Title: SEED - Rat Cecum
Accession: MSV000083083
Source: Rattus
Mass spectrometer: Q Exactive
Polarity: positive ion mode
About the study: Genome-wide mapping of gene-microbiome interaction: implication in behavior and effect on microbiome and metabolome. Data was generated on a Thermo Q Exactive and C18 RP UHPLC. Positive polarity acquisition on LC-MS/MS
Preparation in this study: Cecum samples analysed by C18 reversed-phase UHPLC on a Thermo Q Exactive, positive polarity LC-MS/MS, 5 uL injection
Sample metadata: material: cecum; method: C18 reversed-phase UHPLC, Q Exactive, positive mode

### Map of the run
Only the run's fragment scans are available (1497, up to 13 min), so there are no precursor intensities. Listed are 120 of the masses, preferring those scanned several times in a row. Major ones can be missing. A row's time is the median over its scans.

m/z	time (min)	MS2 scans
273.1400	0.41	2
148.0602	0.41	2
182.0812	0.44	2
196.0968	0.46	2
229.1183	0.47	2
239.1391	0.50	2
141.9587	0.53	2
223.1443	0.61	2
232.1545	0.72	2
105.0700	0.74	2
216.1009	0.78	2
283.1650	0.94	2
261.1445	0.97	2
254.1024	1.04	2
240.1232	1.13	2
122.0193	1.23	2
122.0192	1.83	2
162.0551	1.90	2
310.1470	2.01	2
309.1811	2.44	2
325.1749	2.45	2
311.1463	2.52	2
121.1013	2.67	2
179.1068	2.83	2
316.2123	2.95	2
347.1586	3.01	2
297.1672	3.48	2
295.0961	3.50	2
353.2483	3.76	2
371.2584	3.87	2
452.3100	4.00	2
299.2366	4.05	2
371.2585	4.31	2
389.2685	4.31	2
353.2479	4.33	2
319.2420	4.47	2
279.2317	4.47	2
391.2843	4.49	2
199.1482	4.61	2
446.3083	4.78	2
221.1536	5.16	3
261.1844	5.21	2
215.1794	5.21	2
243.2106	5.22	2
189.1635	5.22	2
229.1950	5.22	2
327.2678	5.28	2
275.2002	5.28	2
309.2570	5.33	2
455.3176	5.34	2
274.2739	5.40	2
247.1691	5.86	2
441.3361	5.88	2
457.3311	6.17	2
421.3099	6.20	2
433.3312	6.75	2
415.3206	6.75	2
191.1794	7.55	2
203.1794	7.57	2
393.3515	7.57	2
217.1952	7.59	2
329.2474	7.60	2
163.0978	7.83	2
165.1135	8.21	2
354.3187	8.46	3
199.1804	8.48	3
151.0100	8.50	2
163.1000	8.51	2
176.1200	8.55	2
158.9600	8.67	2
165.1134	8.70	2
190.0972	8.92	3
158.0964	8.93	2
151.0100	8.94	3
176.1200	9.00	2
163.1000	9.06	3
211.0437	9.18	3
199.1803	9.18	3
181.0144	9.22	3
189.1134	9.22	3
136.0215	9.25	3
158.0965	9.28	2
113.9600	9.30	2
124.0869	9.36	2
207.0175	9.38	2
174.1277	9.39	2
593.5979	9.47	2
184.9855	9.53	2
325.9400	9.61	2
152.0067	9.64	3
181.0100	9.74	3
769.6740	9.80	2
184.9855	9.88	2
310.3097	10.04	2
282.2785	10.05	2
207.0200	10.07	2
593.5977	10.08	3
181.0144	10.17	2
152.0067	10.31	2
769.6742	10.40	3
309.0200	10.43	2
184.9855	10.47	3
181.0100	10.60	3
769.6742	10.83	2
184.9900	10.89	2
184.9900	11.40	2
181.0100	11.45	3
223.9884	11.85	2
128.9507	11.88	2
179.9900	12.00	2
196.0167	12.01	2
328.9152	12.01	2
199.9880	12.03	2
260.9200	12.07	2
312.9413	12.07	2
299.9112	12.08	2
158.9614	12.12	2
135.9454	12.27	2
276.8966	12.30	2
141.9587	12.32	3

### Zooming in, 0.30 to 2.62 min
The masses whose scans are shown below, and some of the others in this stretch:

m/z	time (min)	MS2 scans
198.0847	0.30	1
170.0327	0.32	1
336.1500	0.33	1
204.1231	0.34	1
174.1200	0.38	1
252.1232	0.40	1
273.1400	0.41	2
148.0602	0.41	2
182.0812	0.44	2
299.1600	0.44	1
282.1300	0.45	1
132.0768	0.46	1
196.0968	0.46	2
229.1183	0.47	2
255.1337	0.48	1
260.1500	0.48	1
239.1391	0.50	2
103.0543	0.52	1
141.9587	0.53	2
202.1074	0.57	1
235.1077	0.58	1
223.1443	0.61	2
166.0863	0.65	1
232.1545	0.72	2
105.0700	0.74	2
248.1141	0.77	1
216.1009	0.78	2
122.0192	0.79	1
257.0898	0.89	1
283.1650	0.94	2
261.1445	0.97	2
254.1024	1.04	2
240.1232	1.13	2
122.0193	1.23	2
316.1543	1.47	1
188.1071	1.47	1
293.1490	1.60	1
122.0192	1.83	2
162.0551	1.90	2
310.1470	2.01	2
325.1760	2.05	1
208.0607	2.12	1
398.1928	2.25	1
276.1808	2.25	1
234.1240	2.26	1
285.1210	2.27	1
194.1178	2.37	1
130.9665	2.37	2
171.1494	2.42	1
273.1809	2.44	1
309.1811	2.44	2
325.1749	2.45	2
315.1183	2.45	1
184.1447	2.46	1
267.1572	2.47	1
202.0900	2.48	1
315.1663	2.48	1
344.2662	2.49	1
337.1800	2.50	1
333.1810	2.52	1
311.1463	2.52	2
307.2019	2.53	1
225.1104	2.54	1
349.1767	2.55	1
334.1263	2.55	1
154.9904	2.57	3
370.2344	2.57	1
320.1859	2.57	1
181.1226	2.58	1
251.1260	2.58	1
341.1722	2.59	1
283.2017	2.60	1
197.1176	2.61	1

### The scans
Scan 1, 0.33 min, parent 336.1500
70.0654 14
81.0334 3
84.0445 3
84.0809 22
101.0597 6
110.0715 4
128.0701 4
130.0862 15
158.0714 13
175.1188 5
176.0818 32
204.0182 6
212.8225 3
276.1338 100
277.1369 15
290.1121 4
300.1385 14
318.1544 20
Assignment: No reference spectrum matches. No formula scored well. Low-mass fragments fit 158.0714 C9H8N3+, 130.0862 C6H12NO2+, 101.0597 C5H9O2+, 84.0809 C5H10N+, 70.0654 C4H8N+.

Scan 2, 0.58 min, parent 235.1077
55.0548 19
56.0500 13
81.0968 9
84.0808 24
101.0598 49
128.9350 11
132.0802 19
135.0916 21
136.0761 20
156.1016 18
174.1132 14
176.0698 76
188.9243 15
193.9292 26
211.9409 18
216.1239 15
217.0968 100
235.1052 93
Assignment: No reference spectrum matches. No formula scored well. Neutral losses: H2O to 217.0968. Low-mass fragments fit 156.1016 C8H14NO2+, 136.0761 C8H10NO+, 135.0916 C8H11N2+, 101.0598 C5H9O2+, 84.0808 C5H10N+, 56.0500 C3H6N+, 55.0548 C4H7+.

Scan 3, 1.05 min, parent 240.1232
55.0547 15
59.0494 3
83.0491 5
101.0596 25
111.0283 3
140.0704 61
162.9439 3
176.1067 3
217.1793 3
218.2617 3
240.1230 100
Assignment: Composition C12H18NO4+; not identified further. (p = 0.99).
Chance of each structure for C12H17NO4 [M+H]+:
CCc1c(O)c(=O)ccn1CCCCC(=O)O (in silico): 0.17
not listed: 0.83
Peaks:
55.0547: C4H7+
59.0494: C3H7O+
83.0491: C5H7O+
101.0596: C5H9O2+
140.0704: C7H10NO2+
176.1067: C11H14NO+ (CH2O2 + H2O lost)
240.1230: C12H18NO4+ precursor

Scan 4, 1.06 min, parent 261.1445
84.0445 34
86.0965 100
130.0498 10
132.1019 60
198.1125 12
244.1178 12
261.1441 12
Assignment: [M+H]+, C11H20N2O5, CC(C)CC(NC(=O)CCC(N)C(=O)O)C(=O)O, gamma-Glutamylleucine [level 2] Isomers are not excluded. Compound class: Organic acids and derivatives / Carboxylic acids and derivatives.
Peaks:
84.0445: C4H6NO+
86.0965: C5H12N+
130.0498: C5H8NO3+
132.1019: C6H14NO2+
198.1125: C10H16NO3+ (CH5NO2 lost)
244.1178: C11H18NO5+ (NH3 lost)
261.1441: C11H21N2O5+ precursor

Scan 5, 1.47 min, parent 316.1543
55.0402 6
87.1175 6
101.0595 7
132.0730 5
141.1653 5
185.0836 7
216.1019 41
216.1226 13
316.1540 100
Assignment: Composition C18H22NO4+; not identified further. (p = 0.98).
Peaks:
87.1175: C6H15+
101.0595: C5H9O2+
185.0836: C12H11NO+•
216.1019: C13H14NO2+
216.1226: C10H18NO4+
316.1540: C18H22NO4+ precursor

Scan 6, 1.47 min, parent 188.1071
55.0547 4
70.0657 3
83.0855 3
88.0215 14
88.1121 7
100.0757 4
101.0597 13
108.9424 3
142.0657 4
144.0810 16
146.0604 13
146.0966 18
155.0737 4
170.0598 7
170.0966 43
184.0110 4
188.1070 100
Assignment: Composition C12H14NO+; not identified further. (p = 1.00).
Peaks:
55.0547: C4H7+
70.0657: C4H8N+
83.0855: C6H11+
100.0757: C5H10NO+ (C7H4 lost)
142.0657: C10H8N+ (C2H6O lost)
144.0810: C10H10N+ (C2H4O lost)
146.0604: C9H8NO+ (C3H6 lost)
146.0966: C10H12N+ (C2H2O lost)
170.0966: C12H12N+ (H2O lost)
188.1070: C12H14NO+ precursor

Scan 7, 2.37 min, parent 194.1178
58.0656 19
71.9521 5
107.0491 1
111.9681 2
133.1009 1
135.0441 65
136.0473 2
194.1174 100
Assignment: Tentatively (4-carboxyphenyl)methyl-trimethylazanium, C[N+](C)(C)Cc1ccc(C(=O)O)cc1 or a related isomer (C11H16NO2, [M]+). (p = 0.52).
Chance of each structure for C11H16NO2 [M]+:
(4-carboxyphenyl)methyl-trimethylazanium, C[N+](C)(C)Cc1ccc(C(=O)O)cc1: 0.35
(3-carboxyphenyl)methyl-trimethylazanium, C[N+](C)(C)Cc1cccc(C(=O)O)c1: 0.06
not listed: 0.59
Peaks:
58.0656: C3H8N+
135.0441: C8H7O2+ (C3H9N lost)
194.1174: C11H16NO2+ precursor

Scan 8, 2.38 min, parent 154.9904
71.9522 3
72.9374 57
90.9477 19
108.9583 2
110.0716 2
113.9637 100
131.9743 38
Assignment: Likely inorganic or metal-containing ion. (p = 0.80)

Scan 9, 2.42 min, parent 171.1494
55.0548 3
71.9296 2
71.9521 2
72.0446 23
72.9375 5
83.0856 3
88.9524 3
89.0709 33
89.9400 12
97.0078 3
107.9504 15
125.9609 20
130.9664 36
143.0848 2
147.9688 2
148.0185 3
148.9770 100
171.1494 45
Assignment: Tentative composition C9H19N2O+. Much of the strong signal is not assigned to this ion.

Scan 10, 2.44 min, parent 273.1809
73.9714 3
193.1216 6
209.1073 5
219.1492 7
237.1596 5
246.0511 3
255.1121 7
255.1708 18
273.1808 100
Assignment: Tentative composition C13H25N2O4+. (p = 0.50).
Peaks:
193.1216: C12H17O2+
219.1492: C13H19N2O+ (3 H2O lost)
237.1596: C13H21N2O2+ (2 H2O lost)
255.1708: C13H23N2O3+ (H2O lost)
273.1808: C13H25N2O4+ precursor

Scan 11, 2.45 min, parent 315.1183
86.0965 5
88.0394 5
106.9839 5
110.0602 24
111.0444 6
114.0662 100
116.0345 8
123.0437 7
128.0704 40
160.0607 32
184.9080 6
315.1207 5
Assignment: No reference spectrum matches. No formula scored well. Low-mass fragments fit 160.0607 C6H10NO4+, 128.0704 C6H10NO2+, 123.0437 C7H7O2+, 116.0345 C4H6NO3+, 114.0662 C4H8N3O+, 111.0444 C6H7O2+, 110.0602 C6H8NO+, 86.0965 C5H12N+.

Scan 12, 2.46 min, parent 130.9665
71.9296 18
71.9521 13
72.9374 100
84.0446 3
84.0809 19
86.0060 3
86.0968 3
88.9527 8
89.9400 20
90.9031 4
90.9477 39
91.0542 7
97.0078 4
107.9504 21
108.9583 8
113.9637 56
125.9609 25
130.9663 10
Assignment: Likely inorganic or metal-containing ion. (p = 0.80)

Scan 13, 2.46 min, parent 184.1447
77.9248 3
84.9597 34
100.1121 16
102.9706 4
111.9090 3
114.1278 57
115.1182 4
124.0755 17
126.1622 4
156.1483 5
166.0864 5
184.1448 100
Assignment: Ion C9H18N3O+, likely [M+H]+ of C9H17N3O; structure open. This scan alone may not settle the call. (p = 0.84).
Peaks:
100.1121: C6H14N+ (C3H4N2O lost)
114.1278: C7H16N+ (C2H2N2O lost)
124.0755: C7H10NO+ (C2H8N2 lost)
184.1448: C9H18N3O+ precursor

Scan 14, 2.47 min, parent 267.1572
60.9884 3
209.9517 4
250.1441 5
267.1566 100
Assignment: Tentative composition C13H24NaO4+. This scan alone may not settle the call.

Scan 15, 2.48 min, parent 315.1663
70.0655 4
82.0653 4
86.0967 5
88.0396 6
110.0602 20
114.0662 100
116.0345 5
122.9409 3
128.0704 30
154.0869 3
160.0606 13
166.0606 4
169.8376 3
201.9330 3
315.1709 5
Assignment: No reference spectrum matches. Ranked ion formulas (unconfirmed): C13H23N4O5+, score 0.76. The first would be C13H22N4O5 as [M+H]+. Assuming C13H23N4O5+: assigned product ions: 160.0606 C6H10NO4+, 128.0704 C6H10NO2+, 116.0345 C4H6NO3+, 114.0662 C4H8N3O+, 110.0602 C6H8NO+, 88.0396 C3H6NO2+, 86.0967 C5H12N+.

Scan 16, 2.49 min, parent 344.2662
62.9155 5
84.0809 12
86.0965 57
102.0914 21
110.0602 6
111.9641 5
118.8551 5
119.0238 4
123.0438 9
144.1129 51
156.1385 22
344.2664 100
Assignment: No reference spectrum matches. Ranked ion formulas (unconfirmed): C16H34N5O3+, score 0.08. Low-mass fragments fit 156.1385 C9H18NO+, 144.1129 C6H14N3O+, 123.0438 C7H7O2+, 110.0602 C6H8NO+, 102.0914 C5H12NO+, 86.0965 C5H12N+, 84.0809 C5H10N+.

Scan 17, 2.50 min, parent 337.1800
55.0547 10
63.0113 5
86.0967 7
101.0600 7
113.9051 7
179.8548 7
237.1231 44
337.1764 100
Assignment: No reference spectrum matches. No formula scored well. Low-mass fragments fit 101.0600 C5H9O2+, 86.0967 C5H12N+, 55.0547 C4H7+.

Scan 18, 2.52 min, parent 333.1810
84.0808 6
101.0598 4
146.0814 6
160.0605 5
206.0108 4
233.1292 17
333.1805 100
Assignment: Ion C18H25N2O4+, likely [M+H]+ of C18H24N2O4; structure open. This scan alone may not settle the call. (p = 0.74).
Peaks:
84.0808: C5H10N+
101.0598: C5H9O2+
146.0814: C6H12NO3+
160.0605: C6H10NO4+
233.1292: C13H17N2O2+
333.1805: C18H25N2O4+ precursor

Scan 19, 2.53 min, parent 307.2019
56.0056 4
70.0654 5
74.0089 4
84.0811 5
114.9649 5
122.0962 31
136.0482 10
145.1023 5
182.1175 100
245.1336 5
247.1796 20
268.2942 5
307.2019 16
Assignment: Ion C17H27N2O3+, likely [M+H]+ of C17H26N2O3; structure open. (p = 0.77).
Peaks:
70.0654: C4H8N+
84.0811: C5H10N+
122.0962: C8H12N+
182.1175: C10H16NO2+
247.1796: C15H23N2O+ (C2H4O2 lost)
307.2019: C17H27N2O3+ precursor

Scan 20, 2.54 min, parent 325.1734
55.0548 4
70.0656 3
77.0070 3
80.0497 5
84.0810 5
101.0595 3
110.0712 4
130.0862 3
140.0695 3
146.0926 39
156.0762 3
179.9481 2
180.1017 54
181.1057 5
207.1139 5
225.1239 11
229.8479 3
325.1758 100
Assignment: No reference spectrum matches. No formula scored well. Low-mass fragments fit 146.0926 C5H12N3O2+, 130.0862 C6H12NO2+, 110.0712 C5H8N3+, 101.0595 C5H9O2+, 84.0810 C5H10N+, 80.0497 C5H6N+, 70.0656 C4H8N+, 55.0548 C4H7+.

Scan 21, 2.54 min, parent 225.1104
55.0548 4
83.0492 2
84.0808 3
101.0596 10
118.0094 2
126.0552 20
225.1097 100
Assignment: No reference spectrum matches. No formula scored well. Low-mass fragments fit 101.0596 C5H9O2+, 84.0808 C5H10N+, 83.0492 C5H7O+, 55.0548 C4H7+.

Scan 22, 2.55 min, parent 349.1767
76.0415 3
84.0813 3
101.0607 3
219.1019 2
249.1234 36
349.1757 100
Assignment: Tentative composition C18H25N2O5+. This scan alone may not settle the call. (p = 0.70).
Peaks:
84.0813: C5H10N+
219.1019: C13H15O3+
249.1234: C13H17N2O3+
349.1757: C18H25N2O5+ precursor

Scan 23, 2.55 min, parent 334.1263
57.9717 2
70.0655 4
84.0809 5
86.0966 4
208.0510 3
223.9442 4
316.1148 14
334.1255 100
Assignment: Tentative composition C15H21NNaO6+. (p = 0.71).
Peaks:
70.0655: C4H8N+
84.0809: C5H10N+
86.0966: C5H12N+
208.0510: C14H8O2+•
316.1148: C15H19NNaO5+ (H2O lost)
334.1255: C15H21NNaO6+ precursor

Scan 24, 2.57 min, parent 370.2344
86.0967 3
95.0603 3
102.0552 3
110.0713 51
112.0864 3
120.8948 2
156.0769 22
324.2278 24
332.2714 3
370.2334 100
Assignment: Tentative composition C18H32N3O5+. (p = 0.84). Likely class: Carboxylic acids and derivatives.
Peaks:
86.0967: C5H12N+
95.0603: C5H7N2+
102.0552: C4H8NO2+
110.0713: C5H8N3+
112.0864: C5H10N3+
156.0769: C6H10N3O2+
324.2278: C17H30N3O3+ (CH2O2 lost)
370.2334: C18H32N3O5+ precursor

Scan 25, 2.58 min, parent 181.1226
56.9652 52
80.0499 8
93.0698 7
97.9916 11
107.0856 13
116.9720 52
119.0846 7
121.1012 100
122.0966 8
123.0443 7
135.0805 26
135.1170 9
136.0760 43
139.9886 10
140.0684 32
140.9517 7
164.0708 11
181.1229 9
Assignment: Ion C11H17O2+, likely [M+H]+ of C11H16O2; structure open. Much of the strong signal is not assigned to this ion.

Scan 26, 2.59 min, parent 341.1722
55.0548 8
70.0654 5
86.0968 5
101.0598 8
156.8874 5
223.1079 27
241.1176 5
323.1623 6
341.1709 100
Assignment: Tentative composition C16H25N2O6+. (p = 0.68).
Peaks:
55.0548: C4H7+
70.0654: C4H8N+
86.0968: C5H12N+
101.0598: C5H9O2+
223.1079: C11H15N2O3+
241.1176: C11H17N2O4+
341.1709: C16H25N2O6+ precursor

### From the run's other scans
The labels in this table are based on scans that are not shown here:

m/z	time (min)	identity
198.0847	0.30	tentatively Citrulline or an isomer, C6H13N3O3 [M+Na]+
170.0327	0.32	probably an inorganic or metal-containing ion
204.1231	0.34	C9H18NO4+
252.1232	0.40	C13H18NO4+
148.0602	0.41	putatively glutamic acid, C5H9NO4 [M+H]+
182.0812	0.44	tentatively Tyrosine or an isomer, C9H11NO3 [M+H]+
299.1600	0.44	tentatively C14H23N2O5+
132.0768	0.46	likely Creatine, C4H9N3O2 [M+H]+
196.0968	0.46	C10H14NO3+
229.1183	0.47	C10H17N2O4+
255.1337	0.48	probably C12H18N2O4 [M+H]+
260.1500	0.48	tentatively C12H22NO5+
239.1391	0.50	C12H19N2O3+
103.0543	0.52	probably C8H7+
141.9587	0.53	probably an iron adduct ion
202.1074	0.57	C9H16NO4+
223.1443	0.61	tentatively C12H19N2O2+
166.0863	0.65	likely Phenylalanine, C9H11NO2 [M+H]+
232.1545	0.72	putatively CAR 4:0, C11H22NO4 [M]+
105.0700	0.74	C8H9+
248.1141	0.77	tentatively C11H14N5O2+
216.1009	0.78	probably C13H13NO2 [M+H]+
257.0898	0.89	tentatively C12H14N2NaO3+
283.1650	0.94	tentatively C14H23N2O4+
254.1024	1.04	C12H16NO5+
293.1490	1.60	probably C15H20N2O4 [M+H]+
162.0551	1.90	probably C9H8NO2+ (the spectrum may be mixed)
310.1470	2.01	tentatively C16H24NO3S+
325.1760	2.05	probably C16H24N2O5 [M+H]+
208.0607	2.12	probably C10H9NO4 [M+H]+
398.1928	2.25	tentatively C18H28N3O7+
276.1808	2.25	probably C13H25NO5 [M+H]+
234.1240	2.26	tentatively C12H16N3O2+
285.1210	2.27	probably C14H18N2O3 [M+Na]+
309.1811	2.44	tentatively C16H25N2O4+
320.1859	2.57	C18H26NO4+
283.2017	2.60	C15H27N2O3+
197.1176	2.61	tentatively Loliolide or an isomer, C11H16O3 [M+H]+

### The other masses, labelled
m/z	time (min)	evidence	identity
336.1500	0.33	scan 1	unlabelled
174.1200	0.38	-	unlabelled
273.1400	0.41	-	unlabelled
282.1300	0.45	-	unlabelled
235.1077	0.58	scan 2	unlabelled
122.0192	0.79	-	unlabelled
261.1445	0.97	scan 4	putatively gamma-Glutamylleucine or an isomer, C11H20N2O5 [M+H]+
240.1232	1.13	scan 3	C12H18NO4+
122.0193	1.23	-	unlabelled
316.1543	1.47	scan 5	C18H22NO4+
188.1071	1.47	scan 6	C12H14NO+
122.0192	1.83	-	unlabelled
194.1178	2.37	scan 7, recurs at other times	tentatively (4-carboxyphenyl)methyl-trimethylazanium or an isomer, C11H16NO2 [M]+, usually a lab contaminant (perhaps background, or a peak's tail)
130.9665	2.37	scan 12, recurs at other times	probably an inorganic or metal-containing ion (perhaps background, or a peak's tail)
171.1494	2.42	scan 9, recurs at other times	tentatively C9H19N2O+ (the spectrum may be mixed) (perhaps background, or a peak's tail)
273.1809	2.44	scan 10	tentatively C13H25N2O4+
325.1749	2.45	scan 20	unlabelled
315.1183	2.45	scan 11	unlabelled
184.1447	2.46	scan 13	probably C9H17N3O [M+H]+
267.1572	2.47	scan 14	tentatively C13H24NaO4+
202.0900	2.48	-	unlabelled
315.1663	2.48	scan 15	unlabelled
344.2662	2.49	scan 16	unlabelled
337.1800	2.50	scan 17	unlabelled
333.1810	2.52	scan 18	probably C18H24N2O4 [M+H]+
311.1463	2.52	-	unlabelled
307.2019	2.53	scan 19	probably C17H26N2O3 [M+H]+
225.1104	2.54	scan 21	unlabelled
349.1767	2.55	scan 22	tentatively C18H25N2O5+
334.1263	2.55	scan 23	tentatively C15H21NNaO6+
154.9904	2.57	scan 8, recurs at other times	probably an inorganic or metal-containing ion (perhaps background, or a peak's tail)
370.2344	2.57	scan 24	tentatively C18H32N3O5+
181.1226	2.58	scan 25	probably C11H16O2 [M+H]+ (the spectrum may be mixed)
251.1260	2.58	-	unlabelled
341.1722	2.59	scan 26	tentatively C16H25N2O6+